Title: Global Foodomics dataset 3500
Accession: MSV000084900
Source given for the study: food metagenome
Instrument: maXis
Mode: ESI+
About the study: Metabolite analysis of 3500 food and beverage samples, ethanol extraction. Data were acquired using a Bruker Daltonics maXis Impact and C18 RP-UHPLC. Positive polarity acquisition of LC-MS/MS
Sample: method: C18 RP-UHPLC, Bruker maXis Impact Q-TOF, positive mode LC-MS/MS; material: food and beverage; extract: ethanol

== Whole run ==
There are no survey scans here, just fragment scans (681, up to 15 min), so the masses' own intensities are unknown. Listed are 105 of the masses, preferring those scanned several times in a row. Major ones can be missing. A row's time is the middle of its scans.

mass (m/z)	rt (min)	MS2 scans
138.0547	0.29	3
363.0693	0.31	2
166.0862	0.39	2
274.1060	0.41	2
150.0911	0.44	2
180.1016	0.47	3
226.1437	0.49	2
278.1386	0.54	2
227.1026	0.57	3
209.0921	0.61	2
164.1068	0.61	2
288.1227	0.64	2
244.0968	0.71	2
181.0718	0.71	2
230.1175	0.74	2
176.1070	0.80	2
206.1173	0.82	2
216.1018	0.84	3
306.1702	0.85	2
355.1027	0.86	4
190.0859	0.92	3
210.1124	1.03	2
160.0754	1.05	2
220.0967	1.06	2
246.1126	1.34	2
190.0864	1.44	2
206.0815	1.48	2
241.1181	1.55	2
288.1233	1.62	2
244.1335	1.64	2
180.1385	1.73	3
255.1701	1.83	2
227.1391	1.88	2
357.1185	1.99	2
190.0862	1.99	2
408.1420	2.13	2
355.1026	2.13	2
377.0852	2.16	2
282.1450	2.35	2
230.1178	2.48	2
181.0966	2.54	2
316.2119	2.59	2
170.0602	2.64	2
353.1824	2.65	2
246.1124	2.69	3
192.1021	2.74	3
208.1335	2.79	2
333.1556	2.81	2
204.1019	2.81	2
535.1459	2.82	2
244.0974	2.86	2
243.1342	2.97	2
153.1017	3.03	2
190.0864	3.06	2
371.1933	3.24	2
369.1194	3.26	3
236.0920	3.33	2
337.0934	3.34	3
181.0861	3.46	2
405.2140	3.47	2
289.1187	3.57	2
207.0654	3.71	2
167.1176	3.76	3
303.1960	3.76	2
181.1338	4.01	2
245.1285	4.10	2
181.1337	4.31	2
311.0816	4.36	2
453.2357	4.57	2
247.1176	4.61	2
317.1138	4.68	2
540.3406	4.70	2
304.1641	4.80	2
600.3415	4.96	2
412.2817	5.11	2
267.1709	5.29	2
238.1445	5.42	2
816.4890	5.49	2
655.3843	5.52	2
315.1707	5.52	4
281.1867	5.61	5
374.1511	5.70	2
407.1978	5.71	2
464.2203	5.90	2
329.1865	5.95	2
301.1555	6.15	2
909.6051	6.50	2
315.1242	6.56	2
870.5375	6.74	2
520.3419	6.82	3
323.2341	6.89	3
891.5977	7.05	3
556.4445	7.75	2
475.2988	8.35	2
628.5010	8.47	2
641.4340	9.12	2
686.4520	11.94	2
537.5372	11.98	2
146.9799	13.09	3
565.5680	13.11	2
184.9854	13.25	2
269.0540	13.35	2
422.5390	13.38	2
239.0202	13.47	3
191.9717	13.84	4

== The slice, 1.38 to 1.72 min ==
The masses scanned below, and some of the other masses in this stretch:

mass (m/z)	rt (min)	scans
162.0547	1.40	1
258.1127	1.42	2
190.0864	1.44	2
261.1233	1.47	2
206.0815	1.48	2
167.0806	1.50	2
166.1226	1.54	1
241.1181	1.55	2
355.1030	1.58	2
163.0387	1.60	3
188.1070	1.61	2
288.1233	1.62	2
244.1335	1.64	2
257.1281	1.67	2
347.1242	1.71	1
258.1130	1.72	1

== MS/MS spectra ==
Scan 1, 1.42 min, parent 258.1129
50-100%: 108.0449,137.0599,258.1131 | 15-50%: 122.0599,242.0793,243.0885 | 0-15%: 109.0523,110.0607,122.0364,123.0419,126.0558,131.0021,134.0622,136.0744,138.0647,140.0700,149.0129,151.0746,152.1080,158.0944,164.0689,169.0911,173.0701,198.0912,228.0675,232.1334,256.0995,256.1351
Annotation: Small ions: 110.0607 C6H8NO+, 108.0449 C6H6NO+.

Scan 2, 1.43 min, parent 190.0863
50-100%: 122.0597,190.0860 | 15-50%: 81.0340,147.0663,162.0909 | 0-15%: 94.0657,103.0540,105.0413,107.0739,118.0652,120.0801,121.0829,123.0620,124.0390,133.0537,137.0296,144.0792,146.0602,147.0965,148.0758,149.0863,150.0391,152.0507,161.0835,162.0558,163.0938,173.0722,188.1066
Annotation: Ion C11H12NO2+, likely [M+H]+ of C11H11NO2; structure open. Estimated probability 0.96.
Peaks:
- 190.0860 C11H12NO2+ precursor
- 162.0909 C10H12NO+
- 161.0835 C10H11NO+•
- 148.0758 C9H10NO+
- 146.0602 C9H8NO+
- 124.0390 C6H6NO2+
- 122.0597 C7H8NO+
- 120.0801 C8H10N+
- 118.0652 C8H8N+
- 103.0540 C8H7+
- 94.0657 C6H8N+
- 81.0340 C5H5O+

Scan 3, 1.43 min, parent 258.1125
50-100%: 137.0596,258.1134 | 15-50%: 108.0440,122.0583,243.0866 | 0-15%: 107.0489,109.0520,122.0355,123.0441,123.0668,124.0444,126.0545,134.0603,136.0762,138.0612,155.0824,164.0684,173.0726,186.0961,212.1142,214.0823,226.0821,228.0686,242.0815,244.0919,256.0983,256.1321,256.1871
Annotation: Ion C15H16NO3+, likely [M+H]+ of C15H15NO3; structure open. Estimated probability 0.81.
Peaks:
- 258.1134 C15H16NO3+ precursor
- 242.0815 C14H12NO3+
- 137.0596 C8H9O2+
- 136.0762 C8H10NO+
- 134.0603 C8H8NO+
- 126.0545 C6H8NO2+
- 123.0441 C7H7O2+
- 109.0520 C6H7NO+•
- 108.0440 C6H6NO+
- 107.0489 C7H7O+

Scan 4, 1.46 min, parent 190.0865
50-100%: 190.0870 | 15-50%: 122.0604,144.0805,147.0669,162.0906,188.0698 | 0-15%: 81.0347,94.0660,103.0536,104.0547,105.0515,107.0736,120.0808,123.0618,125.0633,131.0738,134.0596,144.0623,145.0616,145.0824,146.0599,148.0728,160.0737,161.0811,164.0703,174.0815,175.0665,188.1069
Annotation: Ion C11H12NO2+, likely [M+H]+ of C11H11NO2; structure open. Estimated probability 0.81.
Peaks:
- 190.0870 C11H12NO2+ precursor
- 164.0703 C9H10NO2+
- 162.0906 C10H12NO+
- 147.0669 C9H9NO+•
- 146.0599 C9H8NO+
- 144.0805 C10H10N+
- 134.0596 C8H8NO+
- 131.0738 C9H9N+•
- 122.0604 C7H8NO+
- 120.0808 C8H10N+
- 107.0736 C7H9N+•
- 103.0536 C8H7+
- 94.0660 C6H8N+

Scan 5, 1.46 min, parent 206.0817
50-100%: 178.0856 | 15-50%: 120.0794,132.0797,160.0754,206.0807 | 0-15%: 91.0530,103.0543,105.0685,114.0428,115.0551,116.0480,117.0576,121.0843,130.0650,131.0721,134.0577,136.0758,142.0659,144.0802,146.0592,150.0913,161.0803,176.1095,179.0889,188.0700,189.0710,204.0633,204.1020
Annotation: Ion C11H12NO3+, likely [M+H]+ of C11H11NO3; structure open. Estimated probability 0.94.
Peaks:
- 206.0807 C11H12NO3+ precursor
- 188.0700 C11H10NO2+
- 178.0856 C10H12NO2+
- 160.0754 C10H10NO+
- 146.0592 C9H8NO+
- 142.0659 C10H8N+
- 136.0758 C8H10NO+
- 132.0797 C9H10N+
- 130.0650 C9H8N+
- 103.0543 C8H7+

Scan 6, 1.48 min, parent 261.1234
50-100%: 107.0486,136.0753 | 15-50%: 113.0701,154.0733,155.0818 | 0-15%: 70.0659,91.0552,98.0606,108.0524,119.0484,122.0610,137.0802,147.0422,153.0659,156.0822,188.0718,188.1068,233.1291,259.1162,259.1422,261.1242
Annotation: C14H16N2O3, seen as [M+H]+. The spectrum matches cyclo(tyrosyl-prolyl), O=C1C(Cc2ccc(O)cc2)N=C(O)C2CCCN12 (MSI level 2). Compound class: Organic acids and derivatives / Carboxylic acids and derivatives.
Peaks:
- 261.1242 C14H17N2O3+ precursor
- 233.1291 C13H17N2O2+
- 188.1068 C12H14NO+
- 155.0818 C7H11N2O2+ (*C1N=C(O)C2CCCN2C1=O)
- 154.0733 C7H10N2O2+•
- 153.0659 C7H9N2O2+ (*C1N=C(O)C2CCCN2C1=O)
- 136.0753 C8H10NO+ tyrosine immonium
- 119.0484 C8H7O+
- 113.0701 C5H9N2O+
- 107.0486 C7H7O+ hydroxybenzyl
- 98.0606 C5H8NO+
- 70.0659 C4H8N+ pyrrolinium (proline/pyrrolidine immonium)

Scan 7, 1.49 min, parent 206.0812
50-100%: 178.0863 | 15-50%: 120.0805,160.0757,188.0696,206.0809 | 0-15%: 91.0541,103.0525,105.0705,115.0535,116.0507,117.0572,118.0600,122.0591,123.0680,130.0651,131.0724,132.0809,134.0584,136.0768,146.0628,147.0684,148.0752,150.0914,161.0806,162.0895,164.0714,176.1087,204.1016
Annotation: Ion C11H12NO3+, likely [M+H]+ of C11H11NO3; structure open. Estimated probability 0.93.
Peaks:
- 206.0809 C11H12NO3+ precursor
- 188.0696 C11H10NO2+
- 178.0863 C10H12NO2+
- 164.0714 C9H10NO2+
- 160.0757 C10H10NO+
- 150.0914 C9H12NO+
- 148.0752 C9H10NO+
- 132.0809 C9H10N+
- 130.0651 C9H8N+
- 122.0591 C7H8NO+
- 120.0805 C8H10N+
- 117.0572 C8H7N+•
- 115.0535 C9H7+
- 105.0705 C8H9+
- 91.0541 C7H7+

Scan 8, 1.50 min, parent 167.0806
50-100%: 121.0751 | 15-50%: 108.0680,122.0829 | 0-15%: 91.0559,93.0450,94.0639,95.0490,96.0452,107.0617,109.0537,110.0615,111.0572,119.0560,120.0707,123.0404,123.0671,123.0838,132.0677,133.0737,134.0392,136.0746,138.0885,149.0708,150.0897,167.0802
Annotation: Ion C8H11N2O2+, likely [M+H]+ of C8H10N2O2; structure open. Estimated probability 0.95.
Peaks:
- 167.0802 C8H11N2O2+ precursor
- 149.0708 C8H9N2O+
- 122.0829 C7H10N2+•
- 121.0751 C7H9N2+
- 108.0680 C6H8N2+•
- 96.0452 C5H6NO+
- 93.0450 C5H5N2+

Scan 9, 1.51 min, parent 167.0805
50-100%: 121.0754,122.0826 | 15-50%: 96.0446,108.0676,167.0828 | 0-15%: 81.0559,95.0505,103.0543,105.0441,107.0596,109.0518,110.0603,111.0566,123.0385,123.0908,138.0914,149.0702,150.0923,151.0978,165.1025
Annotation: Ion C8H11N2O2+, likely [M+H]+ of C8H10N2O2; structure open. Estimated probability 0.96.
Peaks:
- 167.0828 C8H11N2O2+ precursor
- 149.0702 C8H9N2O+
- 123.0908 C7H11N2+
- 121.0754 C7H9N2+
- 110.0603 C6H8NO+
- 108.0676 C6H8N2+•
- 107.0596 C6H7N2+
- 105.0441 C6H5N2+
- 96.0446 C5H6NO+

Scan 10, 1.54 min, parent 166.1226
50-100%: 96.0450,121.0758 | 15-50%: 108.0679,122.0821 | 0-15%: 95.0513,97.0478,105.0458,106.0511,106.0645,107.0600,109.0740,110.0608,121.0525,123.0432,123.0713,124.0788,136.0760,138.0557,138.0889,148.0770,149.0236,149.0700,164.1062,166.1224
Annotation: The ion is C10H16NO+. Much of the strong signal is not assigned to this ion.

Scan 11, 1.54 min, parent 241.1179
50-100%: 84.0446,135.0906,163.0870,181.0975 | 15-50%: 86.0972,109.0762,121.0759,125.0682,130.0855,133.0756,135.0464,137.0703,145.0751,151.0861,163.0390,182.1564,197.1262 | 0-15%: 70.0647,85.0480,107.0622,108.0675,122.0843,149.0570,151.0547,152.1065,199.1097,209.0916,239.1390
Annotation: Ion C11H17N2O4+, likely [M+H]+ of C11H16N2O4; structure open. Estimated probability 0.95. Class: Carboxylic acids and derivatives.
Peaks:
- 209.0916 C10H13N2O3+
- 181.0975 C9H13N2O2+
- 163.0870 C9H11N2O+
- 163.0390 C9H7O3+
- 152.1065 C9H14NO+
- 151.0861 C8H11N2O+
- 145.0751 C9H9N2+
- 137.0703 C7H9N2O+
- 135.0906 C8H11N2+
- 133.0756 C8H9N2+
- 130.0855 C6H12NO2+
- 122.0843 C7H10N2+•
- 121.0759 C7H9N2+
- 109.0762 C6H9N2+
- 108.0675 C6H8N2+•
- 86.0972 C5H12N+
- 84.0446 C4H6NO+
- 70.0647 C4H8N+

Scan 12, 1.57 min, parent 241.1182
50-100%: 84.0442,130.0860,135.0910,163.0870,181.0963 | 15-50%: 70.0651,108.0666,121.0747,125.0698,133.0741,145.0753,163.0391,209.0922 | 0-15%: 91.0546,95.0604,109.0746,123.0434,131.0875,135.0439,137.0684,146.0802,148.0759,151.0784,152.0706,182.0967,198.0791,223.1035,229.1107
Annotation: Ion C11H17N2O4+, likely [M+H]+ of C11H16N2O4; structure open. Estimated probability 0.95. Class: Carboxylic acids and derivatives.
Peaks:
- 209.0922 C10H13N2O3+
- 181.0963 C9H13N2O2+
- 163.0870 C9H11N2O+
- 163.0391 C9H7O3+
- 152.0706 C8H10NO2+
- 148.0759 C9H10NO+
- 145.0753 C9H9N2+
- 135.0910 C8H11N2+
- 135.0439 C8H7O2+
- 130.0860 C6H12NO2+
- 123.0434 C7H7O2+
- 95.0604 C5H7N2+
- 91.0546 C7H7+
- 84.0442 C4H6NO+
- 70.0651 C4H8N+

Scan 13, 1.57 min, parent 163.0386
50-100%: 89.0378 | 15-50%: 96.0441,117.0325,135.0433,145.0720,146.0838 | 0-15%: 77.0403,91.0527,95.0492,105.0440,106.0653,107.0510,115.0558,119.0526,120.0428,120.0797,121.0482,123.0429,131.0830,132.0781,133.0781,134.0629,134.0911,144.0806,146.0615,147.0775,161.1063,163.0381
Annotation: Ion C9H7O3+, likely [M+H]+ of C9H6O3; structure open. Estimated probability 0.83.
Peaks:
- 163.0381 C9H7O3+ precursor
- 135.0433 C8H7O2+
- 117.0325 C8H5O+
- 89.0378 C7H5+

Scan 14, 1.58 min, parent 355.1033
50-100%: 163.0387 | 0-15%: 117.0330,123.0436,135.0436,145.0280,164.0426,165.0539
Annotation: [M+H]+ of Chlorogenic Acid (C16H18O9); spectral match. O=C(C=Cc1ccc(O)c(O)c1)OC1CC(O)(C(=O)O)CC(O)C1O Alternative with the same formula: Cryptochlorogenic acid (O=C(C=Cc1ccc(O)c(O)c1)OC1C(O)CC(O)(C(=O)O)CC1O). Belongs to Organic oxygen compounds > Organooxygen compounds.
Peaks:
- 163.0387 C9H7O3+
- 145.0280 C9H5O2+
- 135.0436 C8H7O2+
- 117.0330 C8H5O+

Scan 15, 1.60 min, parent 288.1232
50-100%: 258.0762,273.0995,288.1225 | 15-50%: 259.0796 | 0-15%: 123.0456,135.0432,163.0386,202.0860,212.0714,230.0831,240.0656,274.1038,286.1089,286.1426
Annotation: Ion C16H18NO4+, likely [M+H]+ of C16H17NO4; structure open. Estimated probability 0.93.
Peaks:
- 288.1225 C16H18NO4+ precursor
- 273.0995 C15H15NO4+•
- 258.0762 C14H12NO4+
- 240.0656 C14H10NO3+
- 212.0714 C13H10NO2+
- 163.0386 C9H7O3+
- 135.0432 C8H7O2+
Possible structures for C16H17NO4 [M+H]+ (probability):
- 1,2,7,8-tetramethoxy-9H-carbazole, COc1ccc2c([nH]c3c(OC)c(OC)ccc32)c1OC (0.09)
- 1,5,6,7-tetramethoxy-9H-carbazole, COc1cc2[nH]c3c(OC)cccc3c2c(OC)c1OC (0.07)
- 1,2,3,4-tetramethoxy-9H-carbazole, COc1c(OC)c(OC)c2c([nH]c3ccccc32)c1OC (0.07)
- 1,2,3,8-tetramethoxy-9H-carbazole, COc1cc2c([nH]c3c(OC)cccc32)c(OC)c1OC (0.05)
- 1,2,4,8-tetramethoxy-9H-carbazole, COc1cc(OC)c2c([nH]c3c(OC)cccc32)c1OC (0.05)
- not listed (0.67)

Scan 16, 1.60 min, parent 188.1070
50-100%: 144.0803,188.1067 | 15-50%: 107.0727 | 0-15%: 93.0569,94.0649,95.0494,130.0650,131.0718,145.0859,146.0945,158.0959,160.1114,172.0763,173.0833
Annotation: The ion is C12H14NO+. Estimated probability 0.95. Class: Pyridines and derivatives.
Peaks:
- 188.1067 C12H14NO+ precursor
- 172.0763 C11H10NO+
- 160.1114 C11H14N+
- 158.0959 C11H12N+
- 144.0803 C10H10N+
- 131.0718 C9H9N+•
- 130.0650 C9H8N+
- 107.0727 C7H9N+•
- 95.0494 C6H7O+
- 94.0649 C6H8N+

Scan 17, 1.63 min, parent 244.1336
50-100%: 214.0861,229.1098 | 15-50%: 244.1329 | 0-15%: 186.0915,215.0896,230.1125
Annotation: Ion C15H18NO2+, likely [M+H]+ of C15H17NO2; structure open. Estimated probability 0.90.
Peaks:
- 244.1329 C15H18NO2+ precursor
- 229.1098 C14H15NO2+•
- 214.0861 C13H12NO2+
- 186.0915 C12H12NO+
Possible structures for C15H17NO2 [M+H]+ (probability):
- 5,8-dimethoxy-1,2,3,4-tetrahydroacridine, COc1ccc(OC)c2nc3c(cc12)CCCC3 (0.13)
- not listed (0.87)

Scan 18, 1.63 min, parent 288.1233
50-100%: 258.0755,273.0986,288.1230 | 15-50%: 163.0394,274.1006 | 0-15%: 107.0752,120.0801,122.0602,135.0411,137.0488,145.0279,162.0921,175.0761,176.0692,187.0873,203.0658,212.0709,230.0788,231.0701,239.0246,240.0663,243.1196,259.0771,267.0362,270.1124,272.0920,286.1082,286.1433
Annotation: Ion C16H18NO4+, likely [M+H]+ of C16H17NO4; structure open. Estimated probability 0.91.
Peaks:
- 288.1230 C16H18NO4+ precursor
- 273.0986 C15H15NO4+•
- 270.1124 C16H16NO3+
- 258.0755 C14H12NO4+
- 240.0663 C14H10NO3+
- 212.0709 C13H10NO2+
- 163.0394 C9H7O3+
- 162.0921 C10H12NO+
- 145.0279 C9H5O2+
Possible structures for C16H17NO4 [M+H]+ (probability):
- 1,2,7,8-tetramethoxy-9H-carbazole, COc1ccc2c([nH]c3c(OC)c(OC)ccc32)c1OC (0.09)
- 1,5,6,7-tetramethoxy-9H-carbazole, COc1cc2[nH]c3c(OC)cccc3c2c(OC)c1OC (0.07)
- 1,2,3,4-tetramethoxy-9H-carbazole, COc1c(OC)c(OC)c2c([nH]c3ccccc32)c1OC (0.07)
- 1,2,3,8-tetramethoxy-9H-carbazole, COc1cc2c([nH]c3c(OC)cccc32)c(OC)c1OC (0.05)
- 1,2,4,8-tetramethoxy-9H-carbazole, COc1cc(OC)c2c([nH]c3c(OC)cccc32)c1OC (0.05)
- not listed (0.67)

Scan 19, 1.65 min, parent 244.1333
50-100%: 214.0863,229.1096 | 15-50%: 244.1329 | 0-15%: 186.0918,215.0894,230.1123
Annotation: Ion C15H18NO2+, likely [M+H]+ of C15H17NO2; structure open. Estimated probability 0.90.
Peaks:
- 244.1329 C15H18NO2+ precursor
- 229.1096 C14H15NO2+•
- 214.0863 C13H12NO2+
- 186.0918 C12H12NO+
Possible structures for C15H17NO2 [M+H]+ (probability):
- 5,8-dimethoxy-1,2,3,4-tetrahydroacridine, COc1ccc(OC)c2nc3c(cc12)CCCC3 (0.13)
- not listed (0.87)

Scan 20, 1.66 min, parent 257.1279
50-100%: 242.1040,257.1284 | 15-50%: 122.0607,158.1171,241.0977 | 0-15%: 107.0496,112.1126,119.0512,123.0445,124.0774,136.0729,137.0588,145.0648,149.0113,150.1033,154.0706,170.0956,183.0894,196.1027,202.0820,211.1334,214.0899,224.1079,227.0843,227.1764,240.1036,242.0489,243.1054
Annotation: Best ion formula, uncertain: C15H17N2O2+. Estimated probability 0.59.
Peaks:
- 257.1284 C15H17N2O2+ precursor
- 242.1040 C14H14N2O2+•
- 241.0977 C14H13N2O2+
- 170.0956 C12H12N+
- 145.0648 C10H9O+
- 137.0588 C8H9O2+
- 123.0445 C7H7O2+
- 122.0607 C7H8NO+
- 107.0496 C7H7O+

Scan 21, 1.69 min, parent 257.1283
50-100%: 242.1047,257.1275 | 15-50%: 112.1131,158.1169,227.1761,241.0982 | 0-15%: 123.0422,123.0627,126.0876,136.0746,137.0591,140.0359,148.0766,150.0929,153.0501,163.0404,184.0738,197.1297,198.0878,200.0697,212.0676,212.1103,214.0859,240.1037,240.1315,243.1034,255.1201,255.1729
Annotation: Best ion formula, uncertain: C15H17N2O2+.

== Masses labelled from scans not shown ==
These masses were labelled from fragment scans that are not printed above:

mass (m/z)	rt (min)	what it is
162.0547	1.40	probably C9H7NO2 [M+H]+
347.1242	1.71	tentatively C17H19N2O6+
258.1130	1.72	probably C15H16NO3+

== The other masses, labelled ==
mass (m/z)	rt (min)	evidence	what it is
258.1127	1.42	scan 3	probably C15H15NO3 [M+H]+
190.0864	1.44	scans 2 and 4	probably C11H11NO2 [M+H]+
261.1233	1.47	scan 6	putatively cyclo(tyrosyl-prolyl), C14H16N2O3 [M+H]+
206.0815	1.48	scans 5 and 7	probably C11H11NO3 [M+H]+
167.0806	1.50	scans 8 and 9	probably C8H10N2O2 [M+H]+
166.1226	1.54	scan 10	probably C10H16NO+ (the spectrum may be mixed)
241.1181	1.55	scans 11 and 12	probably C11H16N2O4 [M+H]+
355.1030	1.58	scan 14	putatively Chlorogenic Acid or an isomer, C16H18O9 [M+H]+
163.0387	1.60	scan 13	probably C9H6O3 [M+H]+
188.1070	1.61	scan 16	C12H14NO+
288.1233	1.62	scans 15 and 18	probably C16H17NO4 [M+H]+
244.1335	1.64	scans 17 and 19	probably C15H17NO2 [M+H]+
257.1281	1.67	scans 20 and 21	tentatively C15H17N2O2+